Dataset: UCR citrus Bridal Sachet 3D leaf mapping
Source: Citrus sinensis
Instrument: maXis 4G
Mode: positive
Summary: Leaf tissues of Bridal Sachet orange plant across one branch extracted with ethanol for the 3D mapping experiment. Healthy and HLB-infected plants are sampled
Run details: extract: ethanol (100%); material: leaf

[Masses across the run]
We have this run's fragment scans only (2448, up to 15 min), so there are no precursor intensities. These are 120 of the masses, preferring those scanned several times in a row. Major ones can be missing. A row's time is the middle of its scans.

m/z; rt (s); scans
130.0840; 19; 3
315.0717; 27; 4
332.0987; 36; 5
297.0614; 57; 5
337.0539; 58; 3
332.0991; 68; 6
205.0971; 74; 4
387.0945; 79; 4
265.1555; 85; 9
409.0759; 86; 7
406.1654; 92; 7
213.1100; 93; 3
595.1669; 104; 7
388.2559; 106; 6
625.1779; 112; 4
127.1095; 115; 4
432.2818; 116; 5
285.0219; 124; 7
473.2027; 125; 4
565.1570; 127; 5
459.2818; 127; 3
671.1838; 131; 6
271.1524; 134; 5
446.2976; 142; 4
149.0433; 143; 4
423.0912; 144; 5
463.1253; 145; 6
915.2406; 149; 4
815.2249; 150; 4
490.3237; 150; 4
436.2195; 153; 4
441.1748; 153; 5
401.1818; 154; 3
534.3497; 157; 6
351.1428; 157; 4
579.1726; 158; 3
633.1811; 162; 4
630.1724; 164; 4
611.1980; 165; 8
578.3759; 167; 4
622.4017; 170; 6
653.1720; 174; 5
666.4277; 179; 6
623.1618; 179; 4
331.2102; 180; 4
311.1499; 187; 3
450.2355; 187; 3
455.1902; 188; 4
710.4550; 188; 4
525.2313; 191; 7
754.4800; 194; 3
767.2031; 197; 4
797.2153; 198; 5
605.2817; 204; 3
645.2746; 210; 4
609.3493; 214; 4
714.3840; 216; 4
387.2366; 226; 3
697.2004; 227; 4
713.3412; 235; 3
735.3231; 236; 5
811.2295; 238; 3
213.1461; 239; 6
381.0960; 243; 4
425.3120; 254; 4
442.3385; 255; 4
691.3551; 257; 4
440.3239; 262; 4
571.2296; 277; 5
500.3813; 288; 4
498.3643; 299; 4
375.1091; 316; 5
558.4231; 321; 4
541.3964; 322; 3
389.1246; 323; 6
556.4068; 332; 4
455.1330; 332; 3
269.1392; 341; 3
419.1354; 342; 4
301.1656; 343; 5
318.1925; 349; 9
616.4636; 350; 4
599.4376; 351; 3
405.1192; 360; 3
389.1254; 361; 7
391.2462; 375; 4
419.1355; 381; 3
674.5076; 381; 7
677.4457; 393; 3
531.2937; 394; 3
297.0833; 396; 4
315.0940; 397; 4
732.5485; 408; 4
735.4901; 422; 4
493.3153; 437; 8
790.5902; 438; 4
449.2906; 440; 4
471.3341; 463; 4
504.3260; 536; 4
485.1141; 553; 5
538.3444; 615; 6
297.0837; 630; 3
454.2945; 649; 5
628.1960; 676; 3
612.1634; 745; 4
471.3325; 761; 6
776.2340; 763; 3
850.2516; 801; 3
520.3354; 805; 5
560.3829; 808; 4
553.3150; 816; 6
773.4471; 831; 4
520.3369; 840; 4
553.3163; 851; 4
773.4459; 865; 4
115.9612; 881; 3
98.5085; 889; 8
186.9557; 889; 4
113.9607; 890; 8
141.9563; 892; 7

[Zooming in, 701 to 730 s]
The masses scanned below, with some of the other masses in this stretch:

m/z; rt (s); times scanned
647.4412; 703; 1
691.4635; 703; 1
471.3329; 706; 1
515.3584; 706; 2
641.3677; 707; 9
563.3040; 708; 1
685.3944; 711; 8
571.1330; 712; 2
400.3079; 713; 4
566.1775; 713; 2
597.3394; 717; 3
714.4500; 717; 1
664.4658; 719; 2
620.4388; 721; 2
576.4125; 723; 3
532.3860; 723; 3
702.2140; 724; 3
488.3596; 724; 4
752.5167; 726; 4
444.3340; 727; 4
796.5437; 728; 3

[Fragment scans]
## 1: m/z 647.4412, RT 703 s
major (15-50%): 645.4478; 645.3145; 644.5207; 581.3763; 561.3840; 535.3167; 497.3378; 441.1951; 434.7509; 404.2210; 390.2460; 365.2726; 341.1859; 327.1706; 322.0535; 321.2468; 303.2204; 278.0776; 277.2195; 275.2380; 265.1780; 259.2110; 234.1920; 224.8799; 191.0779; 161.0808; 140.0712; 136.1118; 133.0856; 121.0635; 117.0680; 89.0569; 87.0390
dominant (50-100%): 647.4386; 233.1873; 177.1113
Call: Tentative composition C34H63O11+. This scan alone may not settle the call. Much of the strong signal is not assigned to this ion.

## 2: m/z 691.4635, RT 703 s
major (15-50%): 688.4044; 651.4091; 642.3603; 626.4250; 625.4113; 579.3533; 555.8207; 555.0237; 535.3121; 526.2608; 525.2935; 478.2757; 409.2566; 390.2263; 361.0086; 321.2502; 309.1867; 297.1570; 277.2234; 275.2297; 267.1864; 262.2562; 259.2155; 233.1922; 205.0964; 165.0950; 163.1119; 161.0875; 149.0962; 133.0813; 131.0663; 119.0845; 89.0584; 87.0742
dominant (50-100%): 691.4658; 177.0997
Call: Tentative composition C36H67O12+. This scan alone may not settle the call. Much of the strong signal is not assigned to this ion.

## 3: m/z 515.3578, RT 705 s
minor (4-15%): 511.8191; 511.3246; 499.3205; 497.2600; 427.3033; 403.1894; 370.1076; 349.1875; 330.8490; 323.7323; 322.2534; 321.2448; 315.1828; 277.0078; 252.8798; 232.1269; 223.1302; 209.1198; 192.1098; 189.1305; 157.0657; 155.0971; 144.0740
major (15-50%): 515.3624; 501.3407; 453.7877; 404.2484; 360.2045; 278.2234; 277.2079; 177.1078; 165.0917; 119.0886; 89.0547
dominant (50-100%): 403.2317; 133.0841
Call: Tentative composition C28H51O8+. This scan alone may not settle the call.

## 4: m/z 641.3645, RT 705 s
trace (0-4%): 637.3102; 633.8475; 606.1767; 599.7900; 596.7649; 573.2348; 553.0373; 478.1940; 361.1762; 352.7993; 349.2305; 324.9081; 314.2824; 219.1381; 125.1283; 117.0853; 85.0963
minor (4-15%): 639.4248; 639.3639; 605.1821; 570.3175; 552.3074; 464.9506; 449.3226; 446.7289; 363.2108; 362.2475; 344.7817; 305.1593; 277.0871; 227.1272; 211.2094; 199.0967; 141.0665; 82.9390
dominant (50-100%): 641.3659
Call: Composition C32H58KO10+; not identified further. Another ion of the same compound would help confirm this.

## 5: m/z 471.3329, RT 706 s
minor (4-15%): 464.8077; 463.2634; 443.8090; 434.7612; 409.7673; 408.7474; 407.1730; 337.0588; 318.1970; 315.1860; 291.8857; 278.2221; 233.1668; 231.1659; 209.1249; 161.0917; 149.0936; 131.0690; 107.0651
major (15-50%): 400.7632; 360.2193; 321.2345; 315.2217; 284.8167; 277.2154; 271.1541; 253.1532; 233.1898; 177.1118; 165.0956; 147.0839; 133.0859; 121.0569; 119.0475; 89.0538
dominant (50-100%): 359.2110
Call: Tentative composition C26H47O7+. Another ion of the same compound would help confirm this. Much of the strong signal is not assigned to this ion.

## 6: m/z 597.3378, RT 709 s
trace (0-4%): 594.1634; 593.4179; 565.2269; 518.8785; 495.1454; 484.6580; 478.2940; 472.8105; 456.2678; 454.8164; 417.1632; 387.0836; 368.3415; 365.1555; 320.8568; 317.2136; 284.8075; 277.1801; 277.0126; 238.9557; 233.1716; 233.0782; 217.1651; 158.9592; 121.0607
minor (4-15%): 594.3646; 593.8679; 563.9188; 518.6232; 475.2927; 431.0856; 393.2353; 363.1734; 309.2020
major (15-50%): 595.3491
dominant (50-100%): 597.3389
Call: Composition C30H54KO9+; not identified further. Another ion of the same compound would help confirm this.

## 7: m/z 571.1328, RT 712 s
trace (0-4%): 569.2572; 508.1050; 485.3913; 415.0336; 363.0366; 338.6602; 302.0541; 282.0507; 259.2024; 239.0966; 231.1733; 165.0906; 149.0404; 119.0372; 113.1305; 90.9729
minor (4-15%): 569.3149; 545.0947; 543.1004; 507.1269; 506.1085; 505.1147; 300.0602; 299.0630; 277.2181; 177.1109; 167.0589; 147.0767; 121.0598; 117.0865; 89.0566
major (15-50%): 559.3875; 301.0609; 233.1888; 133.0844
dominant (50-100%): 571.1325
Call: Precursor loses C2H4 to 543.1004. By mass alone: 113.1305 C8H17+.

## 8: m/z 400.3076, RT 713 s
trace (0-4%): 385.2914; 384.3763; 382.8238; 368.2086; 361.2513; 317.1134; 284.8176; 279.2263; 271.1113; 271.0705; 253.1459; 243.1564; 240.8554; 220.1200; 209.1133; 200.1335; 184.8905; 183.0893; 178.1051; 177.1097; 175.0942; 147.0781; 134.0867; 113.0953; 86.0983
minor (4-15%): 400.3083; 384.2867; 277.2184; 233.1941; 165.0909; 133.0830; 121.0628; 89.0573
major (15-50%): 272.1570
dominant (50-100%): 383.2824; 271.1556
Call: Tentatively Triton X-45(n=4), CC(C)(C)CC(C)(C)c1ccc(OCCOCCOCCOCCO)cc1 (C22H38O5, [M+NH4]+). Estimated probability 0.52. Likely class: Benzene and substituted derivatives. This scan alone may not settle the call.
Ranked candidates for C22H38O5 [M+NH4]+:
Triton X-45(n=4), CC(C)(C)CC(C)(C)c1ccc(OCCOCCOCCOCCO)cc1 (0.52)
other (0.48)
Fragment ions:
121.0628 C8H9O+
165.0909 C10H13O2+
271.1556 C14H23O5+
400.3083 C22H42NO5+ (precursor)

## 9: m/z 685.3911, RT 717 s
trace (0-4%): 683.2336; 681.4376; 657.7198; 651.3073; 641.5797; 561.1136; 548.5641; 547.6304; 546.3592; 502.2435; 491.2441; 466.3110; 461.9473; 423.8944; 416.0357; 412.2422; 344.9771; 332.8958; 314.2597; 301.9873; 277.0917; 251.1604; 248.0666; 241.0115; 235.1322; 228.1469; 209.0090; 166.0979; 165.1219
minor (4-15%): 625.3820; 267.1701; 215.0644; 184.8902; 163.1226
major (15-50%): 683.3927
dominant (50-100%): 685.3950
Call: Tentative composition C37H58NaO10+. This scan alone may not settle the call.

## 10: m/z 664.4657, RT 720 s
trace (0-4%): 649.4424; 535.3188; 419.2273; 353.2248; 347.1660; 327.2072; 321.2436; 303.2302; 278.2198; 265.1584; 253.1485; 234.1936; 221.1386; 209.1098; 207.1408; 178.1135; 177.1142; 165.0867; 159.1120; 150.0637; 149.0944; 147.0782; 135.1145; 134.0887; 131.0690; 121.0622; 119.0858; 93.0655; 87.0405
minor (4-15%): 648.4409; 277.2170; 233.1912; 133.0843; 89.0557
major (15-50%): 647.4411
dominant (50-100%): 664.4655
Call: Composition C34H66NO11+; not identified further. Estimated probability 0.99.
Fragment ions:
119.0858 C9H11+
131.0690 C6H11O3+
133.0843 C6H13O3+
149.0944 C10H13O+
221.1386 C10H21O5+
233.1912 C16H25O+
277.2170 C18H29O2+
303.2302 C20H31O2+
327.2072 C25H27+
353.2248 C27H29+
419.2273 C20H35O9+
664.4655 C34H66NO11+ (precursor)

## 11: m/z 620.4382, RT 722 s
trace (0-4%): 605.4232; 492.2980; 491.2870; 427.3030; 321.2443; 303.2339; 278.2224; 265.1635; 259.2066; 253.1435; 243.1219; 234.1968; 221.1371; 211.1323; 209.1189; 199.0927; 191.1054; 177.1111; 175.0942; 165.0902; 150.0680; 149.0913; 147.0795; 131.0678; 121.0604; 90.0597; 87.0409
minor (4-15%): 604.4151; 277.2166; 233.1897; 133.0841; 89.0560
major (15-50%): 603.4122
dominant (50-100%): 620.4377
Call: Tentatively Igepal CA, CC(C)(C)CC(C)(C)c1ccc(OCCOCCOCCOCCOCCOCCOCCOCCOCCO)cc1 (C32H58O10, [M+NH4]+). Estimated probability 0.60.
Ranked candidates for C32H58O10 [M+NH4]+:
Igepal CA, CC(C)(C)CC(C)(C)c1ccc(OCCOCCOCCOCCOCCOCCOCCOCCOCCO)cc1 (0.60)
CCCCCCCCc1ccc(OCCOCCOCCOCCOCCOCCOCCOCCOCCO)cc1 (0.13)
other (0.27)
Fragment ions:
133.0841 C6H13O3+
147.0795 C10H11O+
165.0902 C10H13O2+
177.1111 C8H17O4+
233.1897 C16H25O+
259.2066 C18H27O+
277.2166 C18H29O2+
491.2870 C24H43O10+
603.4122 C32H59O10+ (loss of NH3)
620.4377 C32H62NO10+ (precursor)

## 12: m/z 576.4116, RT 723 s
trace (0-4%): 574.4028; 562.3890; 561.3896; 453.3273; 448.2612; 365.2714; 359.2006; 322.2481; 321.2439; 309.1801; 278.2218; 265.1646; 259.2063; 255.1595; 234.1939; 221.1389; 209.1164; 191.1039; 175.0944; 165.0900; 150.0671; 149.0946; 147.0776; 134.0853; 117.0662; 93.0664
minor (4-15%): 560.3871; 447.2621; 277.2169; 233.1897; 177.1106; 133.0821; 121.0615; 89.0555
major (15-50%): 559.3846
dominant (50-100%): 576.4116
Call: [M+NH4]+ of C30H54O9, probably Anapoe-X-114, CC(C)(C)CC(C)(C)c1ccc(OCCOCCOCCOCCOCCOCCOCCOCCO)cc1. Estimated probability 0.75. Likely class: Benzene and substituted derivatives.
Ranked candidates for C30H54O9 [M+NH4]+:
Anapoe-X-114, CC(C)(C)CC(C)(C)c1ccc(OCCOCCOCCOCCOCCOCCOCCOCCO)cc1 (0.75)
CCCCCCCCc1ccc(OCCOCCOCCOCCOCCOCCOCCOCCO)cc1 (0.04)
other (0.21)
Fragment ions:
165.0900 C10H13O2+
177.1106 C8H17O4+ (piece *CCOCCOCCOCCO)
233.1897 C16H25O+ (piece *CCOc1ccc(C(C)(C)CC(C)(C)C)cc1)
277.2169 C18H29O2+ (piece *CCOCCOc1ccc(C(C)(C)CC(C)(C)C)cc1)
559.3846 C30H55O9+ (loss of NH3)
576.4116 C30H58NO9+ (precursor)

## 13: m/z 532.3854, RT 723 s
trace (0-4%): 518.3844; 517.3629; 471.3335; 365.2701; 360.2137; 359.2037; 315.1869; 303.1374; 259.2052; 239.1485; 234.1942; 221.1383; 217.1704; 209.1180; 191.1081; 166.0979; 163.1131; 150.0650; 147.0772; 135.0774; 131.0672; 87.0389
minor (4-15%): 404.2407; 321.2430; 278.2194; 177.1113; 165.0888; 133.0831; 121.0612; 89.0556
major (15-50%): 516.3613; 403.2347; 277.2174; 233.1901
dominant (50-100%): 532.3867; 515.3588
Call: [M+NH4]+ of C28H50O8, probably CC(C)(C)CC(C)(C)c1ccc(OCCOCCOCCOCCOCCOCCOCCO)cc1. Estimated probability 0.76.
Ranked candidates for C28H50O8 [M+NH4]+:
CC(C)(C)CC(C)(C)c1ccc(OCCOCCOCCOCCOCCOCCOCCO)cc1 (0.76)
CCCCCC(C)(C)c1ccc(OCCOCCOCCOCCOCCOCCOCCO)cc1 (0.04)
other (0.20)
Fragment ions:
165.0888 C10H13O2+
233.1901 C16H25O+ (piece *CCOc1ccc(C(C)(C)CC(C)(C)C)cc1)
277.2174 C18H29O2+ (piece *CCOCCOc1ccc(C(C)(C)CC(C)(C)C)cc1)
403.2347 C20H35O8+ (piece *c1ccc(OCCOCCOCCOCCOCCOCCOCCO)cc1)
515.3588 C28H51O8+ (loss of NH3)
532.3867 C28H54NO8+ (precursor)

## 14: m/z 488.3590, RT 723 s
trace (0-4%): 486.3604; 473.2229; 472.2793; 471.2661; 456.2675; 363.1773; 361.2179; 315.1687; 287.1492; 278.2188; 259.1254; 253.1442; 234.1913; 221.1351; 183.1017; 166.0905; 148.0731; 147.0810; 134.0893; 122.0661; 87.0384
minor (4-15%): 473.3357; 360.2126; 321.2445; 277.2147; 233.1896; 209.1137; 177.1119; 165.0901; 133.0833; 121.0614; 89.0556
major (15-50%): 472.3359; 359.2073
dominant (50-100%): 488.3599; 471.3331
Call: [M+NH4]+ of C26H46O7, probably CC(C)(C)CC(C)(C)c1ccc(OCCOCCOCCOCCOCCOCCO)cc1. Estimated probability 0.76. Likely class: Benzene and substituted derivatives.
Ranked candidates for C26H46O7 [M+NH4]+:
CC(C)(C)CC(C)(C)c1ccc(OCCOCCOCCOCCOCCOCCO)cc1 (0.76)
other (0.24)
Fragment ions:
165.0901 C10H13O2+
233.1896 C16H25O+ (piece *CCOc1ccc(C(C)(C)CC(C)(C)C)cc1)
359.2073 C18H31O7+ (piece *c1ccc(OCCOCCOCCOCCOCCOCCO)cc1)
471.3331 C26H47O7+ (loss of NH3)
488.3599 C26H50NO7+ (precursor)

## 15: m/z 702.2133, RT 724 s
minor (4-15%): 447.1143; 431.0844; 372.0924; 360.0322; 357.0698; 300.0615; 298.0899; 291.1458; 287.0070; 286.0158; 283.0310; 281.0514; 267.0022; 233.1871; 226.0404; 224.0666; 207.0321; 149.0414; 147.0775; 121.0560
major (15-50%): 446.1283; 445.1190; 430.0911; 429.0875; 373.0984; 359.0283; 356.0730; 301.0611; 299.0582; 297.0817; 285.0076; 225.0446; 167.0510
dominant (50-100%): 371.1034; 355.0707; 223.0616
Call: Likely siloxane background ion. Estimated probability 0.95.

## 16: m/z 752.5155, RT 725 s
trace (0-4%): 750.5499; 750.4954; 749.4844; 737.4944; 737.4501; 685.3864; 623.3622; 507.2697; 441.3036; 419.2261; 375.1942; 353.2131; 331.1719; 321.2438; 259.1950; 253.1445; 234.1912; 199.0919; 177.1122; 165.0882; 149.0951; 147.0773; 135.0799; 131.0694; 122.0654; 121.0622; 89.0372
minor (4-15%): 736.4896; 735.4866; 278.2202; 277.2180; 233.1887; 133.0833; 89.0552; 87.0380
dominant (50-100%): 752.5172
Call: Composition C38H74NO13+; not identified further. This scan alone may not settle the call.

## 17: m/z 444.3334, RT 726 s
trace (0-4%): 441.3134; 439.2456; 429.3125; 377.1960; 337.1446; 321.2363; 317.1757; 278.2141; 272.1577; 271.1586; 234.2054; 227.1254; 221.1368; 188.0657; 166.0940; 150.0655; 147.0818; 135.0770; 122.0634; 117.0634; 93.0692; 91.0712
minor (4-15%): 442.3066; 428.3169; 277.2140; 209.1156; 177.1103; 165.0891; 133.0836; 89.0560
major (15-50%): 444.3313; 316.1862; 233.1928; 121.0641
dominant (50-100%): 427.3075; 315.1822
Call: Composition C24H46NO6+; not identified further. This scan alone may not settle the call.

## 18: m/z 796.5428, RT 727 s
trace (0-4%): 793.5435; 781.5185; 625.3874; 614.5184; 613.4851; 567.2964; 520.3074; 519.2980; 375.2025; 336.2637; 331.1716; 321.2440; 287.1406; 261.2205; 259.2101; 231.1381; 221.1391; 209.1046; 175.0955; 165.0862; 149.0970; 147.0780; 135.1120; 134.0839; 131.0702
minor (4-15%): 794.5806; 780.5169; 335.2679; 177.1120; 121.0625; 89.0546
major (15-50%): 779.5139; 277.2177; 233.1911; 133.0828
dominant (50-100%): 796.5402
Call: Tentative composition C40H78NO14+. Estimated probability 0.85.
Fragment ions:
131.0702 C6H11O3+
149.0970 C10H13O+
175.0955 C8H15O4+
177.1120 C8H17O4+
221.1391 C10H21O5+
231.1381 C15H19O2+
233.1911 C16H25O+
261.2205 C18H29O+
277.2177 C18H29O2+
287.1406 C21H19O+
331.1716 C16H27O7+
519.2980 C22H47O13+
520.3074 C25H46NO10+
567.2964 C26H47O13+
613.4851 C39H65O5+
779.5139 C40H75O14+ (loss of NH3)
796.5402 C40H78NO14+ (precursor)

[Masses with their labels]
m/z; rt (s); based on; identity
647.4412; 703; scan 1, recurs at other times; tentatively C34H63O11+ (the spectrum may be mixed) (perhaps background, or a peak's tail)
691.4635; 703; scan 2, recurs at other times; tentatively C36H67O12+ (the spectrum may be mixed) (perhaps background, or a peak's tail)
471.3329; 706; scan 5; tentatively C26H47O7+ (the spectrum may be mixed)
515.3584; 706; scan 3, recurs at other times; tentatively C28H51O8+ (perhaps background, or a peak's tail)
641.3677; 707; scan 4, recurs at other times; probably C32H58KO10+ (perhaps background, or a peak's tail)
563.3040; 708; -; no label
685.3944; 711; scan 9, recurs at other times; tentatively C37H58NaO10+ (perhaps background, or a peak's tail)
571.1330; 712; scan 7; no label
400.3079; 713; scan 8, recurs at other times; tentatively Triton X-45(n=4), C22H38O5 [M+NH4]+, usually a lab contaminant (perhaps background, or a peak's tail)
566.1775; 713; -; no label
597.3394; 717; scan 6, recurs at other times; probably C30H54KO9+ (perhaps background, or a peak's tail)
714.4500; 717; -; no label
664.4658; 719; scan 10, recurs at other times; C34H66NO11+ (perhaps background, or a peak's tail)
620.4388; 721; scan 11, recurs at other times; tentatively Igepal CA, C32H58O10 [M+NH4]+, usually a lab contaminant (perhaps background, or a peak's tail)
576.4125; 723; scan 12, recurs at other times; likely Anapoe-X-114, C30H54O9 [M+NH4]+, usually a lab contaminant (perhaps background, or a peak's tail)
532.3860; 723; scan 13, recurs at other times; likely CC(C)(C)CC(C)(C)c1ccc(OCCOCCOCCOCCOCCOCCOCCO)cc1, C28H50O8 [M+NH4]+, usually a lab contaminant (perhaps background, or a peak's tail)
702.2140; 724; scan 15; probably a siloxane background ion
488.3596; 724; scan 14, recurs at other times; likely CC(C)(C)CC(C)(C)c1ccc(OCCOCCOCCOCCOCCOCCO)cc1, C26H46O7 [M+NH4]+, usually a lab contaminant (perhaps background, or a peak's tail)
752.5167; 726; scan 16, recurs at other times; probably C38H74NO13+ (perhaps background, or a peak's tail)
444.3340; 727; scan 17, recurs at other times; probably C24H46NO6+ (perhaps background, or a peak's tail)
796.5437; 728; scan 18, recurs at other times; tentatively C40H78NO14+ (perhaps background, or a peak's tail)